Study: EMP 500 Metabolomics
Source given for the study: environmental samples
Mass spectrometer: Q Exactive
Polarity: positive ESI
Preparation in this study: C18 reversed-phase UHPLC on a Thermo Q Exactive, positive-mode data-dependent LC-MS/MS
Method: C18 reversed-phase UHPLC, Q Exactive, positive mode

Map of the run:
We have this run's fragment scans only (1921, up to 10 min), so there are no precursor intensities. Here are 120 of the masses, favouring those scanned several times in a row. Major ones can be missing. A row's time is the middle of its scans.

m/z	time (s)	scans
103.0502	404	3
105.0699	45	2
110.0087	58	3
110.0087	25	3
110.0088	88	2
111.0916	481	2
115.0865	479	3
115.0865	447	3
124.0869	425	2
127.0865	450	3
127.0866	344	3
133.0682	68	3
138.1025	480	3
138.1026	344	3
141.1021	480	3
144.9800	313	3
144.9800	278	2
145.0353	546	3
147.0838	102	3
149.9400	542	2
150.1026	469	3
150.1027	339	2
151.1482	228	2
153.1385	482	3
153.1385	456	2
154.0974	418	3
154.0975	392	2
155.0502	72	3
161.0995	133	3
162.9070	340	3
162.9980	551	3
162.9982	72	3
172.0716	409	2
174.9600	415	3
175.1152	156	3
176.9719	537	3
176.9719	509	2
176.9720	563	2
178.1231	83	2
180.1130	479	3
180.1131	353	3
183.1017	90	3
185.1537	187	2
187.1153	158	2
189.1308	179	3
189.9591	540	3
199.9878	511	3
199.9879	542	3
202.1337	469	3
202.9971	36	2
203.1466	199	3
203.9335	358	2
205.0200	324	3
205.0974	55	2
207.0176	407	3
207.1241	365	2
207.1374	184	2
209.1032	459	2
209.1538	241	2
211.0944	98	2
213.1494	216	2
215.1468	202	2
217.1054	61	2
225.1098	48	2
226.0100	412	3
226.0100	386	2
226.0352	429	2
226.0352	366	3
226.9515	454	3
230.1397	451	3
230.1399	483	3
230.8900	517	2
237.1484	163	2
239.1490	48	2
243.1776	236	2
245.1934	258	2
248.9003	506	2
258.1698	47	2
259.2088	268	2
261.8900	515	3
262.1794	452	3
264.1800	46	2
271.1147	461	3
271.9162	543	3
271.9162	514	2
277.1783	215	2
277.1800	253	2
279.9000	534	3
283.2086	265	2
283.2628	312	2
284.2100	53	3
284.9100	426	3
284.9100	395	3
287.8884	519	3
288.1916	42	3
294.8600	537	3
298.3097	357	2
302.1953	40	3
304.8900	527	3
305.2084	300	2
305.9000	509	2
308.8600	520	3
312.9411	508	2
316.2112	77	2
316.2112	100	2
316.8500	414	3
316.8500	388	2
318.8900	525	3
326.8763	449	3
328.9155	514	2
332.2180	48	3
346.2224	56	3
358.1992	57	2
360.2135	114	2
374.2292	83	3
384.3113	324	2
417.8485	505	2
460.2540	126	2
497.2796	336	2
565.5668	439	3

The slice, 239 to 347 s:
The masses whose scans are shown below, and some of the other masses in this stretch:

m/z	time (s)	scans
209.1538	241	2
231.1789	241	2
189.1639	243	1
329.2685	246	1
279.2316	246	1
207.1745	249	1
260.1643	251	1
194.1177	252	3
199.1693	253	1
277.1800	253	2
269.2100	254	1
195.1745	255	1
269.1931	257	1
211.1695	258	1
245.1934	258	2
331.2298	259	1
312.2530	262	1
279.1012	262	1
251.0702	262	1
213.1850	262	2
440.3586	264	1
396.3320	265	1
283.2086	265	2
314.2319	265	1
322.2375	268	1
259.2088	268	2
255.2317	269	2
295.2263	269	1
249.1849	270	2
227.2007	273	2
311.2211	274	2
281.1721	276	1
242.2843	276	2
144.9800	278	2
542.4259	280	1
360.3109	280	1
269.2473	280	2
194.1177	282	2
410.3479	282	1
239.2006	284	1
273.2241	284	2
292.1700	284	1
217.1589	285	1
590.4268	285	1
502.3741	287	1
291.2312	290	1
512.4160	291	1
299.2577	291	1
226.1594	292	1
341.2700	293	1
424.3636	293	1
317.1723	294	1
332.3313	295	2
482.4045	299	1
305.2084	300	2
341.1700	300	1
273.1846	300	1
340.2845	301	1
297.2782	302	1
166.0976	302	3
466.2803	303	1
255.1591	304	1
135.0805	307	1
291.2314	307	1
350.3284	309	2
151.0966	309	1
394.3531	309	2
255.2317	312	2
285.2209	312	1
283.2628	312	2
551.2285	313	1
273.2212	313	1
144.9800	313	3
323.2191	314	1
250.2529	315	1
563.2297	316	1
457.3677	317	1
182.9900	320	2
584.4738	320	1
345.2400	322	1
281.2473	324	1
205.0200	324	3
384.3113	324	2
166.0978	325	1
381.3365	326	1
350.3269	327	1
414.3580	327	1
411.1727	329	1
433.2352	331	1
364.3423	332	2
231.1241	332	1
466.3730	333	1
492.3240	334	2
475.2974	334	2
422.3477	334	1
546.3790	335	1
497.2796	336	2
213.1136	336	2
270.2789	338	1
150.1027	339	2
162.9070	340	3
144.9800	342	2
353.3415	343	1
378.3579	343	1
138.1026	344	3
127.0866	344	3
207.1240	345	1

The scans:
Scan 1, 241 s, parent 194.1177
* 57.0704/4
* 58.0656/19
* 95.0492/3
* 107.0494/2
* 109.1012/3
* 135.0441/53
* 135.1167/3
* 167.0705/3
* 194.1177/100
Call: Likely formula C11H16NO2 ([M]+, ion C11H16NO2+). Estimated probability 0.79.
Structure candidates for C11H16NO2 [M]+, most likely first: (4-carboxyphenyl)methyl-trimethylazanium, C[N+](C)(C)Cc1ccc(C(=O)O)cc1 0.46 | none of these 0.54
Fragment ions: 194.1177 C11H16NO2+ (precursor) | 135.1167 C10H15+ loss of CHNO2 | 135.0441 C8H7O2+ loss of C3H9N | 109.1012 C8H13+ loss of C3H3NO2 | 107.0494 C7H7O+ loss of C4H9NO | 95.0492 C6H7O+ loss of C5H9NO | 58.0656 C3H8N+ | 57.0704 C4H9+

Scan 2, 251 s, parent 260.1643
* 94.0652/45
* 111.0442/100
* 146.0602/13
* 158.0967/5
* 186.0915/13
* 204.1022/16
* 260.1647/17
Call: Likely formula C16H21NO2 ([M+H]+, ion C16H22NO2+). Estimated probability 0.88.
Fragment ions: 260.1647 C16H22NO2+ (precursor) | 204.1022 C12H14NO2+ loss of C4H8 | 186.0915 C12H12NO+ loss of C4H10O | 158.0967 C11H12N+ | 146.0602 C9H8NO+ | 111.0442 C6H7O2+ | 94.0652 C6H8N+

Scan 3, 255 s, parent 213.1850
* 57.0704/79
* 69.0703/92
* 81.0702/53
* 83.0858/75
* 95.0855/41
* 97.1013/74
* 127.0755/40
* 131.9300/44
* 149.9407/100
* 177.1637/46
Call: Ion formula C13H25O2+; adduct and structure open. Estimated probability 1.00.
Fragment ions: 177.1637 C13H21+ loss of 2 H2O | 127.0755 C7H11O2+ loss of C6H14 | 97.1013 C7H13+ | 95.0855 C7H11+ | 83.0858 C6H11+ | 81.0702 C6H9+ | 69.0703 C5H9+ | 57.0704 C4H9+

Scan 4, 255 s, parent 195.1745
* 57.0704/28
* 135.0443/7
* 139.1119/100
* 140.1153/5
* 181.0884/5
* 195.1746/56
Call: Ion formula C13H23O+; adduct and structure open. Estimated probability 1.00.
Fragment ions: 195.1746 C13H23O+ (precursor) | 139.1119 C9H15O+ loss of C4H8 | 57.0704 C4H9+

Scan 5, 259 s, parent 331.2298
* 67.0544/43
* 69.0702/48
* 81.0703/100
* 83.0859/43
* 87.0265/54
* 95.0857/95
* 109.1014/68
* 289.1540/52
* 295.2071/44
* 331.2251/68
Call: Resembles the [M+H]+ spectrum of FA 18:1;O2 (m/z 315.2530); the precursor differs by +S -O. Formula C18H34O3S, [M+H]+. Treat the relationship as a lead only.
Fragment ions: 109.1014 C8H13+ | 95.0857 C7H11+ | 87.0265 C4H7S+ | 83.0859 C6H11+ | 81.0703 C6H9+ | 69.0702 C5H9+ | 67.0544 C5H7+

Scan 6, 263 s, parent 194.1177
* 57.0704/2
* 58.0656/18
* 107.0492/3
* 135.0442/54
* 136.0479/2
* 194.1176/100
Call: Ion formula C11H16NO2+; adduct and structure open. Estimated probability 1.00.
Fragment ions: 194.1176 C11H16NO2+ (precursor) | 135.0442 C8H7O2+ loss of C3H9N | 107.0492 C7H7O+ loss of C4H9NO | 58.0656 C3H8N+ | 57.0704 C4H9+

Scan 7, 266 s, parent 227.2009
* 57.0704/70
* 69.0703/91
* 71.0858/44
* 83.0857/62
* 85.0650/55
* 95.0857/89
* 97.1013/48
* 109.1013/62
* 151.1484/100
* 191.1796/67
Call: Likely formula C14H26O2 ([M+H]+, ion C14H27O2+). Estimated probability 0.93.
Fragment ions: 191.1796 C14H23+ loss of 2 H2O | 151.1484 C11H19+ loss of C3H8O2 | 109.1013 C8H13+ | 97.1013 C7H13+ | 95.0857 C7H11+ | 85.0650 C5H9O+ | 83.0857 C6H11+ | 71.0858 C5H11+ | 69.0703 C5H9+ | 57.0704 C4H9+

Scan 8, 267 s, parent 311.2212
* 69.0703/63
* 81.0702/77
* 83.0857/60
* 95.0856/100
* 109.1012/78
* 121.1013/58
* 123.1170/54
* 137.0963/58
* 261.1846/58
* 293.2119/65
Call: Ion formula C18H31O4+; adduct and structure open. Estimated probability 0.99.
Fragment ions: 293.2119 C18H29O3+ loss of H2O | 261.1846 C17H25O2+ | 137.0963 C9H13O+ | 123.1170 C9H15+ | 121.1013 C9H13+ | 109.1012 C8H13+ | 95.0856 C7H11+ | 83.0857 C6H11+ | 81.0702 C6H9+ | 69.0703 C5H9+

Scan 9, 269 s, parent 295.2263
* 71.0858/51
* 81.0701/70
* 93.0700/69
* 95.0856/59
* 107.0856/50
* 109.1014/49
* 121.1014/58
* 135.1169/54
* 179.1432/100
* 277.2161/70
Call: Likely formula C18H30O3 ([M+H]+, ion C18H31O3+). Estimated probability 0.72.
Fragment ions: 277.2161 C18H29O2+ loss of H2O | 179.1432 C12H19O+ | 135.1169 C10H15+ | 121.1014 C9H13+ | 109.1014 C8H13+ | 107.0856 C8H11+ | 95.0856 C7H11+ | 93.0700 C7H9+ | 81.0701 C6H9+ | 71.0858 C5H11+

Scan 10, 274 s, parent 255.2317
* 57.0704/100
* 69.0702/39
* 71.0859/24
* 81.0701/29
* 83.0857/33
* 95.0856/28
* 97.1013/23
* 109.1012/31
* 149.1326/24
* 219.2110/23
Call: Ion formula C16H31O2+; adduct and structure open. Estimated probability 1.00. Likely class: Fatty Acyls.
Fragment ions: 219.2110 C16H27+ loss of 2 H2O | 109.1012 C8H13+ | 97.1013 C7H13+ | 95.0856 C7H11+ | 83.0857 C6H11+ | 81.0701 C6H9+ | 71.0859 C5H11+ | 69.0702 C5H9+ | 57.0704 C4H9+

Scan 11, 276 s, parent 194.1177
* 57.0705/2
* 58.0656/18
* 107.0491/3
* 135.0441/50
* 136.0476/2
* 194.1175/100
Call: Likely formula C11H16NO2 ([M]+, ion C11H16NO2+). Estimated probability 0.87.
Structure candidates for C11H16NO2 [M]+, most likely first: (4-carboxyphenyl)methyl-trimethylazanium, C[N+](C)(C)Cc1ccc(C(=O)O)cc1 0.57 | (3-carboxyphenyl)methyl-trimethylazanium, C[N+](C)(C)Cc1cccc(C(=O)O)c1 0.06 | none of these 0.37
Fragment ions: 194.1175 C11H16NO2+ (precursor) | 135.0441 C8H7O2+ loss of C3H9N | 107.0491 C7H7O+ loss of C4H9NO | 58.0656 C3H8N+ | 57.0705 C4H9+

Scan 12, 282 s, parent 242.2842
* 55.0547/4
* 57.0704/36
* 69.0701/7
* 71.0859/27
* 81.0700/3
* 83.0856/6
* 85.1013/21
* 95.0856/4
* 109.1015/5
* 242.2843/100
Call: Ion formula C16H36N+; adduct and structure open. Estimated probability 1.00. Likely class: Organonitrogen compounds.
Fragment ions: 242.2843 C16H36N+ (precursor) | 85.1013 C6H13+ | 83.0856 C6H11+ | 71.0859 C5H11+ | 69.0701 C5H9+ | 57.0704 C4H9+ | 55.0547 C4H7+

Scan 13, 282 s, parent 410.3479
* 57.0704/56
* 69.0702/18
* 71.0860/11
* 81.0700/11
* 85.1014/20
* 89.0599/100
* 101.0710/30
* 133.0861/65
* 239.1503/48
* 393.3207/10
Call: Likely formula C21H44O6 ([M+NH4]+, ion C21H48NO6+). Estimated probability 0.94. Likely class: Organooxygen compounds.
Structure candidates for C21H44O6 [M+NH4]+, most likely first: 2-[2-[2-[2-(2-undecoxyethoxy)ethoxy]ethoxy]ethoxy]ethanol, CCCCCCCCCCCOCCOCCOCCOCCOCCO 0.22 | CCCCCCCCCC(C)OCCOCCOCCOCCOCCO 0.13 | none of these 0.65
Fragment ions: 393.3207 C21H45O6+ loss of NH3 | 239.1503 C10H23O6+ | 85.1014 C6H13+ | 81.0700 C6H9+ | 71.0860 C5H11+ | 69.0702 C5H9+ | 57.0704 C4H9+

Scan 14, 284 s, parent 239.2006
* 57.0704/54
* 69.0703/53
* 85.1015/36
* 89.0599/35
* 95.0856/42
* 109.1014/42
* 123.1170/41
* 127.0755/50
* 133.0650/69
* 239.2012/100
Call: Ion formula C15H27O2+; adduct and structure open. Estimated probability 1.00.
Fragment ions: 239.2012 C15H27O2+ (precursor) | 127.0755 C7H11O2+ | 123.1170 C9H15+ | 109.1014 C8H13+ | 95.0856 C7H11+ | 85.1015 C6H13+ | 69.0703 C5H9+ | 57.0704 C4H9+

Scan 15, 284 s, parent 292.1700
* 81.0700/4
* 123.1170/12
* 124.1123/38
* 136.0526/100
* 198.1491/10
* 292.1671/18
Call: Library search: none. No formula scored well. By mass alone: 124.1123 C8H14N+, 123.1170 C9H15+.

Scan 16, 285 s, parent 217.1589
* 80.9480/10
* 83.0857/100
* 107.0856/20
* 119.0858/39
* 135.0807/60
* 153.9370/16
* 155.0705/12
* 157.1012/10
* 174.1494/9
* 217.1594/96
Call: Likely formula C15H20O ([M+H]+, ion C15H21O+). Estimated probability 0.92.
Fragment ions: 217.1594 C15H21O+ (precursor) | 157.1012 C12H13+ loss of C3H8O | 135.0807 C9H11O+ loss of C6H10 | 119.0858 C9H11+ loss of C6H10O | 107.0856 C8H11+ | 83.0857 C6H11+

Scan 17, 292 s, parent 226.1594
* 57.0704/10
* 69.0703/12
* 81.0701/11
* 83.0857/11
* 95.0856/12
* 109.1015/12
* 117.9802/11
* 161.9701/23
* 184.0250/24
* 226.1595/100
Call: Best ion formula, uncertain: C16H20N+. The call may need more than this one scan. Estimated probability 0.65.
Fragment ions: 226.1595 C16H20N+ (precursor) | 109.1015 C8H13+ | 95.0856 C7H11+ | 83.0857 C6H11+ | 81.0701 C6H9+ | 69.0703 C5H9+ | 57.0704 C4H9+

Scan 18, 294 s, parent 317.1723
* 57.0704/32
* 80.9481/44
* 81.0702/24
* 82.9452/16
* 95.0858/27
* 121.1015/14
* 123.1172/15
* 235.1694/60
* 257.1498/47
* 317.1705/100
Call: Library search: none. No formula scored well. By mass alone: 123.1172 C9H15+, 121.1015 C9H13+, 95.0858 C7H11+, 81.0702 C6H9+, 57.0704 C4H9+.

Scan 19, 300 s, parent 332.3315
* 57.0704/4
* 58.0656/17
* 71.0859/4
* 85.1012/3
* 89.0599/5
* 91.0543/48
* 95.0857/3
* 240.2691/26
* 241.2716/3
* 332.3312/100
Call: [M]+ of C23H42N: Benzyl-dimethyl-tetradecylammonium, CCCCCCCCCCCCCC[N+](C)(C)Cc1ccccc1, or an isomer much like it. Estimated probability 0.94. Likely class: Benzene and substituted derivatives.
Fragment ions: 332.3312 C23H42N+ (precursor) | 240.2691 C16H34N+ loss of C7H8 | 95.0857 C7H11+ | 91.0543 C7H7+ | 85.1012 C6H13+ | 71.0859 C5H11+ | 58.0656 C3H8N+ | 57.0704 C4H9+

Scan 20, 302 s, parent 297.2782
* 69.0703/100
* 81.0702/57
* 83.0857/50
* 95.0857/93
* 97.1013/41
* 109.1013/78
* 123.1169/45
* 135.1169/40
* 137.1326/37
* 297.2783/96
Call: Ion formula C19H37O2+; adduct and structure open. Estimated probability 1.00.
Fragment ions: 297.2783 C19H37O2+ (precursor) | 137.1326 C10H17+ | 135.1169 C10H15+ | 123.1169 C9H15+ | 109.1013 C8H13+ | 97.1013 C7H13+ | 95.0857 C7H11+ | 83.0857 C6H11+ | 81.0702 C6H9+ | 69.0703 C5H9+

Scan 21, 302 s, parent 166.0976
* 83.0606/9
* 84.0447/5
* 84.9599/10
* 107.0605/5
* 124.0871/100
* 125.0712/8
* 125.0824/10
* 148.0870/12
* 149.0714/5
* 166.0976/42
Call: Likely formula C8H11N3O ([M+H]+, ion C8H12N3O+). Estimated probability 0.88.
Structure candidates for C8H11N3O [M+H]+, most likely first: N-(2,5-dimethylpyrimidin-4-yl)acetamide, CC(=O)Nc1nc(C)ncc1C (in silico) 0.09 | CC(=O)Nc1cnc(C)nc1C (in silico) 0.04 | CC(=O)Nc1nc(C)cnc1C (in silico) 0.04 | none of these 0.83
Fragment ions: 166.0976 C8H12N3O+ (precursor) | 149.0714 C8H9N2O+ loss of NH3 | 148.0870 C8H10N3+ loss of H2O | 125.0712 C6H9N2O+ loss of C2H3N | 124.0871 C6H10N3+ loss of C2H2O | 107.0605 C6H7N2+ loss of C2H5NO | 84.0447 C4H6NO+ loss of C4H6N2 | 83.0606 C4H7N2+ loss of C4H5NO

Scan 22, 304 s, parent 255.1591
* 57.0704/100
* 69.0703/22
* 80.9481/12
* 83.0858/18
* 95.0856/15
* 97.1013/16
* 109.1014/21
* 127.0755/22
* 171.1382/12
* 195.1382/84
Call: Ion formula C14H23O4+; adduct and structure open. Estimated probability 0.94.
Fragment ions: 195.1382 C12H19O2+ loss of C2H4O2 | 171.1382 C10H19O2+ loss of C4H4O2 | 127.0755 C7H11O2+ | 109.1014 C8H13+ | 97.1013 C7H13+ | 95.0856 C7H11+ | 83.0858 C6H11+ | 69.0703 C5H9+ | 57.0704 C4H9+

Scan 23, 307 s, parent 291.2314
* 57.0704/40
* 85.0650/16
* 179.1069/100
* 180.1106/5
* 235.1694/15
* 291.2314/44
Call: Likely formula C19H30O2 ([M+H]+, ion C19H31O2+). Estimated probability 0.98.
Structure candidates for C19H30O2 [M+H]+, most likely first: 1-(3,5-ditert-butyl-4-hydroxyphenyl)pentan-1-one, CCCCC(=O)c1cc(C(C)(C)C)c(O)c(C(C)(C)C)c1 0.10 | none of these 0.90
Fragment ions: 291.2314 C19H31O2+ (precursor) | 235.1694 C15H23O2+ loss of C4H8 | 179.1069 C11H15O2+ | 85.0650 C5H9O+ | 57.0704 C4H9+

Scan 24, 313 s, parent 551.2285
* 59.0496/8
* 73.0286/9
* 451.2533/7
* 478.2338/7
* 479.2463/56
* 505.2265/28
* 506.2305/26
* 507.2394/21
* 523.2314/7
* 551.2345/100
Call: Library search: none. No formula scored well. Mass differences fit CO2 to 507.2394. By mass alone: 73.0286 C3H5O2+, 59.0496 C3H7O+.

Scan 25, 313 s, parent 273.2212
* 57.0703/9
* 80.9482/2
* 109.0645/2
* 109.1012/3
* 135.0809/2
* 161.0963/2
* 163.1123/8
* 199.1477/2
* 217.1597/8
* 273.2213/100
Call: Likely formula C19H28O ([M+H]+, ion C19H29O+). Estimated probability 0.85.
Fragment ions: 273.2213 C19H29O+ (precursor) | 217.1597 C15H21O+ loss of C4H8 | 199.1477 C15H19+ loss of C4H10O | 163.1123 C11H15O+ | 161.0963 C11H13O+ | 135.0809 C9H11O+ | 109.1012 C8H13+ | 109.0645 C7H9O+ | 57.0703 C4H9+

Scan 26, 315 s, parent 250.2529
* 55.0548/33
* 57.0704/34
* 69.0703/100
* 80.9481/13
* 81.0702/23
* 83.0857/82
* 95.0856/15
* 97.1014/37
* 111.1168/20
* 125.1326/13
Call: Ion formula C17H32N+; adduct and structure open. Possibly formed in the source. Estimated probability 0.99.
Fragment ions: 125.1326 C9H17+ | 111.1168 C8H15+ | 97.1014 C7H13+ | 95.0856 C7H11+ | 83.0857 C6H11+ | 81.0702 C6H9+ | 69.0703 C5H9+ | 57.0704 C4H9+ | 55.0548 C4H7+

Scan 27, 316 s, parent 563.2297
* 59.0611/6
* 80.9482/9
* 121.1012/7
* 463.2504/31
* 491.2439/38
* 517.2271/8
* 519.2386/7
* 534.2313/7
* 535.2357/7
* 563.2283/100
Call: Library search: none. Candidate ion formulas, none certain: C20H39N2O16+ 0.44. Mass differences fit CO to 535.2357, CO2 to 519.2386. By mass alone: 121.1012 C9H13+, 59.0611 C2H7N2+.

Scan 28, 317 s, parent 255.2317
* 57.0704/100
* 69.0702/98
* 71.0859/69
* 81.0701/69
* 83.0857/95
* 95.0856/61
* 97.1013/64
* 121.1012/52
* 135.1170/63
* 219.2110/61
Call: Ion formula C16H31O2+; adduct and structure open. Estimated probability 1.00. Likely class: Fatty Acyls.
Fragment ions: 219.2110 C16H27+ loss of 2 H2O | 135.1170 C10H15+ | 121.1012 C9H13+ | 97.1013 C7H13+ | 95.0856 C7H11+ | 83.0857 C6H11+ | 81.0701 C6H9+ | 71.0859 C5H11+ | 69.0702 C5H9+ | 57.0704 C4H9+

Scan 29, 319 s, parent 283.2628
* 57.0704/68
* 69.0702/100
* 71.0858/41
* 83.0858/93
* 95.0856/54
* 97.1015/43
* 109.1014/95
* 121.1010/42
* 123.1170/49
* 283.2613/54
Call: [M+H]+ of C18H34O2. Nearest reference: FA 18:1; the fit is partial. Compound class: fatty acid.
Fragment ions: 283.2613 C18H35O2+ (precursor) | 123.1170 C9H15+ | 121.1010 C9H13+ | 109.1014 C8H13+ | 97.1015 C7H13+ | 95.0856 C7H11+ | 83.0858 C6H11+ | 71.0858 C5H11+ | 69.0702 C5H9+ | 57.0704 C4H9+

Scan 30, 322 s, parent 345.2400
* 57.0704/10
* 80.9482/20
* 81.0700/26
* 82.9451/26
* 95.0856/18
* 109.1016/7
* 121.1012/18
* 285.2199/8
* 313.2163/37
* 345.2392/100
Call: Best ion formula, uncertain: C20H34NaO3+. This ion alone may not settle the call. Estimated probability 0.88.
Fragment ions: 345.2392 C20H34NaO3+ (precursor) | 285.2199 C18H30NaO+ loss of C2H4O2 | 121.1012 C9H13+ | 109.1016 C8H13+ | 95.0856 C7H11+ | 81.0700 C6H9+ | 57.0704 C4H9+

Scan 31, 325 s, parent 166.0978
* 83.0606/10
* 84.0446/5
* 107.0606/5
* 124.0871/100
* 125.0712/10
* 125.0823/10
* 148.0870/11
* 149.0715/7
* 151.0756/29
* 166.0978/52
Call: Likely formula C8H11N3O ([M+H]+, ion C8H12N3O+). Estimated probability 0.86.
Structure candidates for C8H11N3O [M+H]+, most likely first: N-(2,5-dimethylpyrimidin-4-yl)acetamide, CC(=O)Nc1nc(C)ncc1C (in silico) 0.09 | CC(=O)Nc1cnc(C)nc1C (in silico) 0.04 | CC(=O)Nc1nc(C)cnc1C (in silico) 0.04 | none of these 0.83
Fragment ions: 166.0978 C8H12N3O+ (precursor) | 149.0715 C8H9N2O+ loss of NH3 | 148.0870 C8H10N3+ loss of H2O | 125.0712 C6H9N2O+ loss of C2H3N | 124.0871 C6H10N3+ loss of C2H2O | 107.0606 C6H7N2+ loss of C2H5NO | 84.0446 C4H6NO+ loss of C4H6N2 | 83.0606 C4H7N2+ loss of C4H5NO

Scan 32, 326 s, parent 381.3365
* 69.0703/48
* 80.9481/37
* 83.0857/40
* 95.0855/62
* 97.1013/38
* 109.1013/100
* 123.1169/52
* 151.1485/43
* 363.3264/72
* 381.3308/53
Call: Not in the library, but it fragments like FA 22:1 offset by +42.0106 = +C2H2O. Formula C24H44O3, [M+H]+. Treat the relationship as a lead only.
Fragment ions: 363.3264 C24H43O2+ loss of H2O | 151.1485 C11H19+ | 123.1169 C9H15+ | 109.1013 C8H13+ | 97.1013 C7H13+ | 95.0855 C7H11+ | 83.0857 C6H11+ | 69.0703 C5H9+

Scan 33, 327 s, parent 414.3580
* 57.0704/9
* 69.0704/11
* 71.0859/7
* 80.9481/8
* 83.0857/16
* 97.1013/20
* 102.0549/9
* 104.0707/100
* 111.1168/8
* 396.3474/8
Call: Ion formula C24H48NO4+; adduct and structure open. Estimated probability 1.00. Likely class: Carboxylic acids and derivatives.
Fragment ions: 396.3474 C24H46NO3+ loss of H2O | 111.1168 C8H15+ | 104.0707 C4H10NO2+ | 102.0549 C4H8NO2+ | 97.1013 C7H13+ | 83.0857 C6H11+ | 71.0859 C5H11+ | 69.0704 C5H9+ | 57.0704 C4H9+

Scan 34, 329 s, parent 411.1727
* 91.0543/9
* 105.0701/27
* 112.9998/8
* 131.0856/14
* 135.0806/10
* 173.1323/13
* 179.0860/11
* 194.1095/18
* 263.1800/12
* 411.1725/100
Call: Likely formula C24H27O4P ([M+H]+, ion C24H28O4P+). Estimated probability 0.82.
Structure candidates for C24H27O4P [M+H]+, most likely first: Trixylyl phosphate, Cc1cc(C)cc(OP(=O)(Oc2ccc(C)cc2C)Oc2cccc(C)c2C)c1 0.14 | tris(2,4-dimethylphenyl) phosphate, Cc1ccc(OP(=O)(Oc2ccc(C)cc2C)Oc2ccc(C)cc2C)c(C)c1 0.10 | tris(3,5-dimethylphenyl) phosphate, Cc1cc(C)cc(OP(=O)(Oc2cc(C)cc(C)c2)Oc2cc(C)cc(C)c2)c1 0.08 | tris(2,3-dimethylphenyl) phosphate, Cc1cccc(OP(=O)(Oc2cccc(C)c2C)Oc2cccc(C)c2C)c1C 0.05 | tris(2,5-dimethylphenyl) phosphate, Cc1ccc(C)c(OP(=O)(Oc2cc(C)ccc2C)Oc2cc(C)ccc2C)c1 0.04 | none of these 0.59
Fragment ions: 411.1725 C24H28O4P+ (precursor) | 263.1800 C20H23+ | 194.1095 C15H14+• | 179.0860 C14H11+ | 173.1323 C13H17+ | 135.0806 C9H11O+ | 131.0856 C10H11+ | 112.9998 CH6O4P+ | 105.0701 C8H9+ | 91.0543 C7H7+

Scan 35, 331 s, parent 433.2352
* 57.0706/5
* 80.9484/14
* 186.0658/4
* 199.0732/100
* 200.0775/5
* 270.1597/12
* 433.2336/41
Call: Likely formula C26H34O4 ([M+Na]+, ion C26H34NaO4+). This ion alone may not settle the call. Estimated probability 0.92.
Fragment ions: 433.2336 C26H34NaO4+ (precursor) | 270.1597 C16H23NaO2+• | 199.0732 C11H12NaO2+ | 57.0706 C4H9+

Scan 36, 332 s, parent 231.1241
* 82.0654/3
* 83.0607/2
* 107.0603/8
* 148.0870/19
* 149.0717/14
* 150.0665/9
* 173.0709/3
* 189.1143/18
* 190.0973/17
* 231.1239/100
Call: Ion formula C12H15N4O+; adduct and structure open. Estimated probability 1.00.
Fragment ions: 231.1239 C12H15N4O+ (precursor) | 190.0973 C10H12N3O+ loss of C2H3N | 189.1143 C10H13N4+ loss of C2H2O | 173.0709 C10H9N2O+ loss of C2H6N2 | 150.0665 C7H8N3O+ loss of C5H7N | 149.0717 C8H9N2O+ loss of C4H6N2 | 148.0870 C8H10N3+ loss of C4H5NO | 107.0603 C6H7N2+ | 83.0607 C4H7N2+ | 82.0654 C5H8N+

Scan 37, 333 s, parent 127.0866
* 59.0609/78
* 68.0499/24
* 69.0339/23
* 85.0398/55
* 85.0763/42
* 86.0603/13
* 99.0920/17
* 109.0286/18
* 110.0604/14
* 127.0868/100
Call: Ion formula C6H11N2O+; adduct and structure open. Estimated probability 1.00.
Fragment ions: 127.0868 C6H11N2O+ (precursor) | 110.0604 C6H8NO+ loss of NH3 | 99.0920 C5H11N2+ loss of CO | 86.0603 C4H8NO+ loss of C2H3N | 85.0763 C4H9N2+ loss of C2H2O | 85.0398 C3H5N2O+ loss of C3H6 | 69.0339 C4H5O+ loss of C2H6N2 | 68.0499 C4H6N+ loss of C2H5NO | 59.0609 C2H7N2+ loss of C4H4O

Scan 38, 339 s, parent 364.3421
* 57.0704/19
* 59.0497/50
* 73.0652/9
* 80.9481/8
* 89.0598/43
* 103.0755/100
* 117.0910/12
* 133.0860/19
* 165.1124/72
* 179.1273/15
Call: Likely formula C20H42O4 ([M+NH4]+, ion C20H46NO4+). Estimated probability 0.94.
Structure candidates for C20H42O4 [M+NH4]+, most likely first: 1-[2-[2-(2-methoxyethoxy)ethoxy]ethoxy]tridecane, CCCCCCCCCCCCCOCCOCCOCCOC 0.49 | CCCCCCCCCCCC(C)OCCOCCOCCOC (in silico) 0.04 | none of these 0.47
Fragment ions: 179.1273 C8H19O4+ | 165.1124 C7H17O4+ | 117.0910 C6H13O2+ | 103.0755 C5H11O2+ | 73.0652 C4H9O+ | 59.0497 C3H7O+ | 57.0704 C4H9+

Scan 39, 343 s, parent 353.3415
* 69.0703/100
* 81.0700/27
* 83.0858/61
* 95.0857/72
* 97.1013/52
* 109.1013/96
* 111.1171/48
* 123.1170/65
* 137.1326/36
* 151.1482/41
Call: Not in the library, but it fragments like FA 22:1 offset by +14.0157 = +CH2. Ion C23H45O2+, neutral C23H44O2. Suggests one more CH2 (methylated form or homolog). The scaffold is a hypothesis.
Fragment ions: 151.1482 C11H19+ | 137.1326 C10H17+ | 123.1170 C9H15+ | 111.1171 C8H15+ | 109.1013 C8H13+ | 97.1013 C7H13+ | 95.0857 C7H11+ | 83.0858 C6H11+ | 81.0700 C6H9+ | 69.0703 C5H9+

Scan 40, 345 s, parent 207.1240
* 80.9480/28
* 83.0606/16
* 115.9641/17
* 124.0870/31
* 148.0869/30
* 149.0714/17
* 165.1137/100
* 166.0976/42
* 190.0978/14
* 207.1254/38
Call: Ion formula C10H15N4O+; adduct and structure open. Estimated probability 0.95.
Fragment ions: 207.1254 C10H15N4O+ (precursor) | 190.0978 C10H12N3O+ loss of NH3 | 166.0976 C8H12N3O+ loss of C2H3N | 165.1137 C8H13N4+ loss of C2H2O | 149.0714 C8H9N2O+ loss of C2H6N2 | 148.0869 C8H10N3+ loss of C2H5NO | 124.0870 C6H10N3+ loss of C4H5NO | 83.0606 C4H7N2+

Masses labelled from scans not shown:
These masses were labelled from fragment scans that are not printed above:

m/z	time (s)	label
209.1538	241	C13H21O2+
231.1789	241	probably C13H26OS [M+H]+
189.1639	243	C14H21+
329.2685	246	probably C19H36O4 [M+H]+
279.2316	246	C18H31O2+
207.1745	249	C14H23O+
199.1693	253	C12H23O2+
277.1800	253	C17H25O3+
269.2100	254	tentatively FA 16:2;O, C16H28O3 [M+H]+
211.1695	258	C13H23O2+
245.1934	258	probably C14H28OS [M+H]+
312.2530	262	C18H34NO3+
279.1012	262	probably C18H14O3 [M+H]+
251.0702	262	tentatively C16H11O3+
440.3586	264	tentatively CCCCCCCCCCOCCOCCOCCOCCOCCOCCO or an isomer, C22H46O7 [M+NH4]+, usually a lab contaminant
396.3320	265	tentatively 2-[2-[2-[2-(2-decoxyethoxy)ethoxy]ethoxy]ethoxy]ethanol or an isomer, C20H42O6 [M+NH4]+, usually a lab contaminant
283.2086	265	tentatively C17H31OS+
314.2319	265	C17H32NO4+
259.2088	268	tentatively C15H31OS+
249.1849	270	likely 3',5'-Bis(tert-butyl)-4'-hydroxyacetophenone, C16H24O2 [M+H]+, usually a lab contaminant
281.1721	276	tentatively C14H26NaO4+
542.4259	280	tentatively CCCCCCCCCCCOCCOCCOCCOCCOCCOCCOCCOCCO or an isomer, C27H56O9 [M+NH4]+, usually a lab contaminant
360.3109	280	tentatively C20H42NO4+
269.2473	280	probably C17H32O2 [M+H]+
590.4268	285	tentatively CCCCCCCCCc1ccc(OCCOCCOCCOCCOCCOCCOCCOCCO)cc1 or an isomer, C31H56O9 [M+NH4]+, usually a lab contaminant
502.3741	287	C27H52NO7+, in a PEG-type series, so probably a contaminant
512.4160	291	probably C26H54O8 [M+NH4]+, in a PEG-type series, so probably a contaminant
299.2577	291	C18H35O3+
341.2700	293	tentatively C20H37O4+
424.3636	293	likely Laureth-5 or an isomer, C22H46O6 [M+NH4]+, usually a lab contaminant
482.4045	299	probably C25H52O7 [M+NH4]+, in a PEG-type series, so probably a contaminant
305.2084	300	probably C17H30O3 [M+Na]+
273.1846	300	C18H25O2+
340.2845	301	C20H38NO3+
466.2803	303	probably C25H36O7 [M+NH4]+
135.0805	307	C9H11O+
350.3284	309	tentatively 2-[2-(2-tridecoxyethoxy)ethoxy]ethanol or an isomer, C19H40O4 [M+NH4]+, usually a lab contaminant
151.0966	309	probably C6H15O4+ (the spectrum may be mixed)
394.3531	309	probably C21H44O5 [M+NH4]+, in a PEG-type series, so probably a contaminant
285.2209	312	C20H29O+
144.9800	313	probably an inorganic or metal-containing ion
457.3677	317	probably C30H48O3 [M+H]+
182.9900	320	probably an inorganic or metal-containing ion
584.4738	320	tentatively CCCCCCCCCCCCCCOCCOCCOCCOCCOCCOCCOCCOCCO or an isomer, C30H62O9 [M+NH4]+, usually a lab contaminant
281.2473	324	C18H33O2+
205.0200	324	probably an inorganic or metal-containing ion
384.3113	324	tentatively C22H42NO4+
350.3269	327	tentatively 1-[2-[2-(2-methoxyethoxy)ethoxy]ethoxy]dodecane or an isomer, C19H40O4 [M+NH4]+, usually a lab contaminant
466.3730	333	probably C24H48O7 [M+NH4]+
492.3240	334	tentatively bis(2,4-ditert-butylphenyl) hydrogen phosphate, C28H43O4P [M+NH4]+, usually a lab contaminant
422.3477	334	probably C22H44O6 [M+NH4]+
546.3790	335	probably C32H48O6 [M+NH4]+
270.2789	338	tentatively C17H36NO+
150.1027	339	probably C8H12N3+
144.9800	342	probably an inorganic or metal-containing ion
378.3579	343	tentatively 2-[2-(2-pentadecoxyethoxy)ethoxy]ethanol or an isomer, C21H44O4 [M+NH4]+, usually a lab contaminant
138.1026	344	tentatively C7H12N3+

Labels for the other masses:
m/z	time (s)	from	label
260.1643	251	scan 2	probably C16H21NO2 [M+H]+
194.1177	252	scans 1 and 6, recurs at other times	probably C11H16NO2 [M]+ (perhaps background, or a peak's tail)
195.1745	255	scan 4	C13H23O+
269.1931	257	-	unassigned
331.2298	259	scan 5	probably C18H34O3S [M+H]+
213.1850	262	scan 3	C13H25O2+
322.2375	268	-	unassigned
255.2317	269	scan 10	C16H31O2+
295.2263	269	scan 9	probably C18H30O3 [M+H]+
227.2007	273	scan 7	probably C14H26O2 [M+H]+
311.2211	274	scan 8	C18H31O4+
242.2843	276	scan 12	C16H36N+
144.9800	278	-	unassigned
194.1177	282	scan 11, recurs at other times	probably C11H16NO2 [M]+ (perhaps background, or a peak's tail)
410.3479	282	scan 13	probably C21H44O6 [M+NH4]+
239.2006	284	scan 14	C15H27O2+
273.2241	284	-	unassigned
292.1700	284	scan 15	unassigned
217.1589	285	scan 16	probably C15H20O [M+H]+
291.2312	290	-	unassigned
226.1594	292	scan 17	tentatively C16H20N+
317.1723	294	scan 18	unassigned
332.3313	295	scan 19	Benzyl-dimethyl-tetradecylammonium or an isomer, C23H42N [M]+, usually a lab contaminant
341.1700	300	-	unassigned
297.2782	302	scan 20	C19H37O2+
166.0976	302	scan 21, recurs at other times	probably C8H11N3O [M+H]+ (perhaps background, or a peak's tail)
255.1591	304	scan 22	C14H23O4+
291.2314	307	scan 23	probably C19H30O2 [M+H]+
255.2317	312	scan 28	C16H31O2+
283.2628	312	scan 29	tentatively FA 18:1 or an isomer, C18H34O2 [M+H]+
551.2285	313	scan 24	unassigned
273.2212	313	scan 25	probably C19H28O [M+H]+
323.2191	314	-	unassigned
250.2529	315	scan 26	C17H32N+
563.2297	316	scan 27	unassigned
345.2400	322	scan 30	tentatively C20H34NaO3+
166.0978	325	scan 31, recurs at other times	probably C8H11N3O [M+H]+ (perhaps background, or a peak's tail)
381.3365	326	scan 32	probably C24H44O3 [M+H]+
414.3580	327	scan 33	C24H48NO4+
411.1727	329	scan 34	probably C24H27O4P [M+H]+
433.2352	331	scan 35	probably C26H34O4 [M+Na]+
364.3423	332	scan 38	probably C20H42O4 [M+NH4]+, in a PEG-type series, so probably a contaminant
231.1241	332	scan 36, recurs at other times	C12H15N4O+ (perhaps background, or a peak's tail)
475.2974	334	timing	probably [M+H]+ of the molecule that gives 492.3240 (C28H43O4P), usually a lab contaminant
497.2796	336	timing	probably [M+Na]+ of the molecule that gives 492.3240 (C28H43O4P), usually a lab contaminant
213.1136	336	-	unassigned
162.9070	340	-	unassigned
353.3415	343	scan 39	C23H45O2+
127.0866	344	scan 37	C6H11N2O+
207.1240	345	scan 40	C10H15N4O+

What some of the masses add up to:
- At 334 s, 3 masses probably come from one molecule, tentatively bis(2,4-ditert-butylphenyl) hydrogen phosphate (C28H43O4P), usually a lab contaminant: 492.3240 [M+NH4]+, 475.2974 [M+H]+ and 497.2796 [M+Na]+.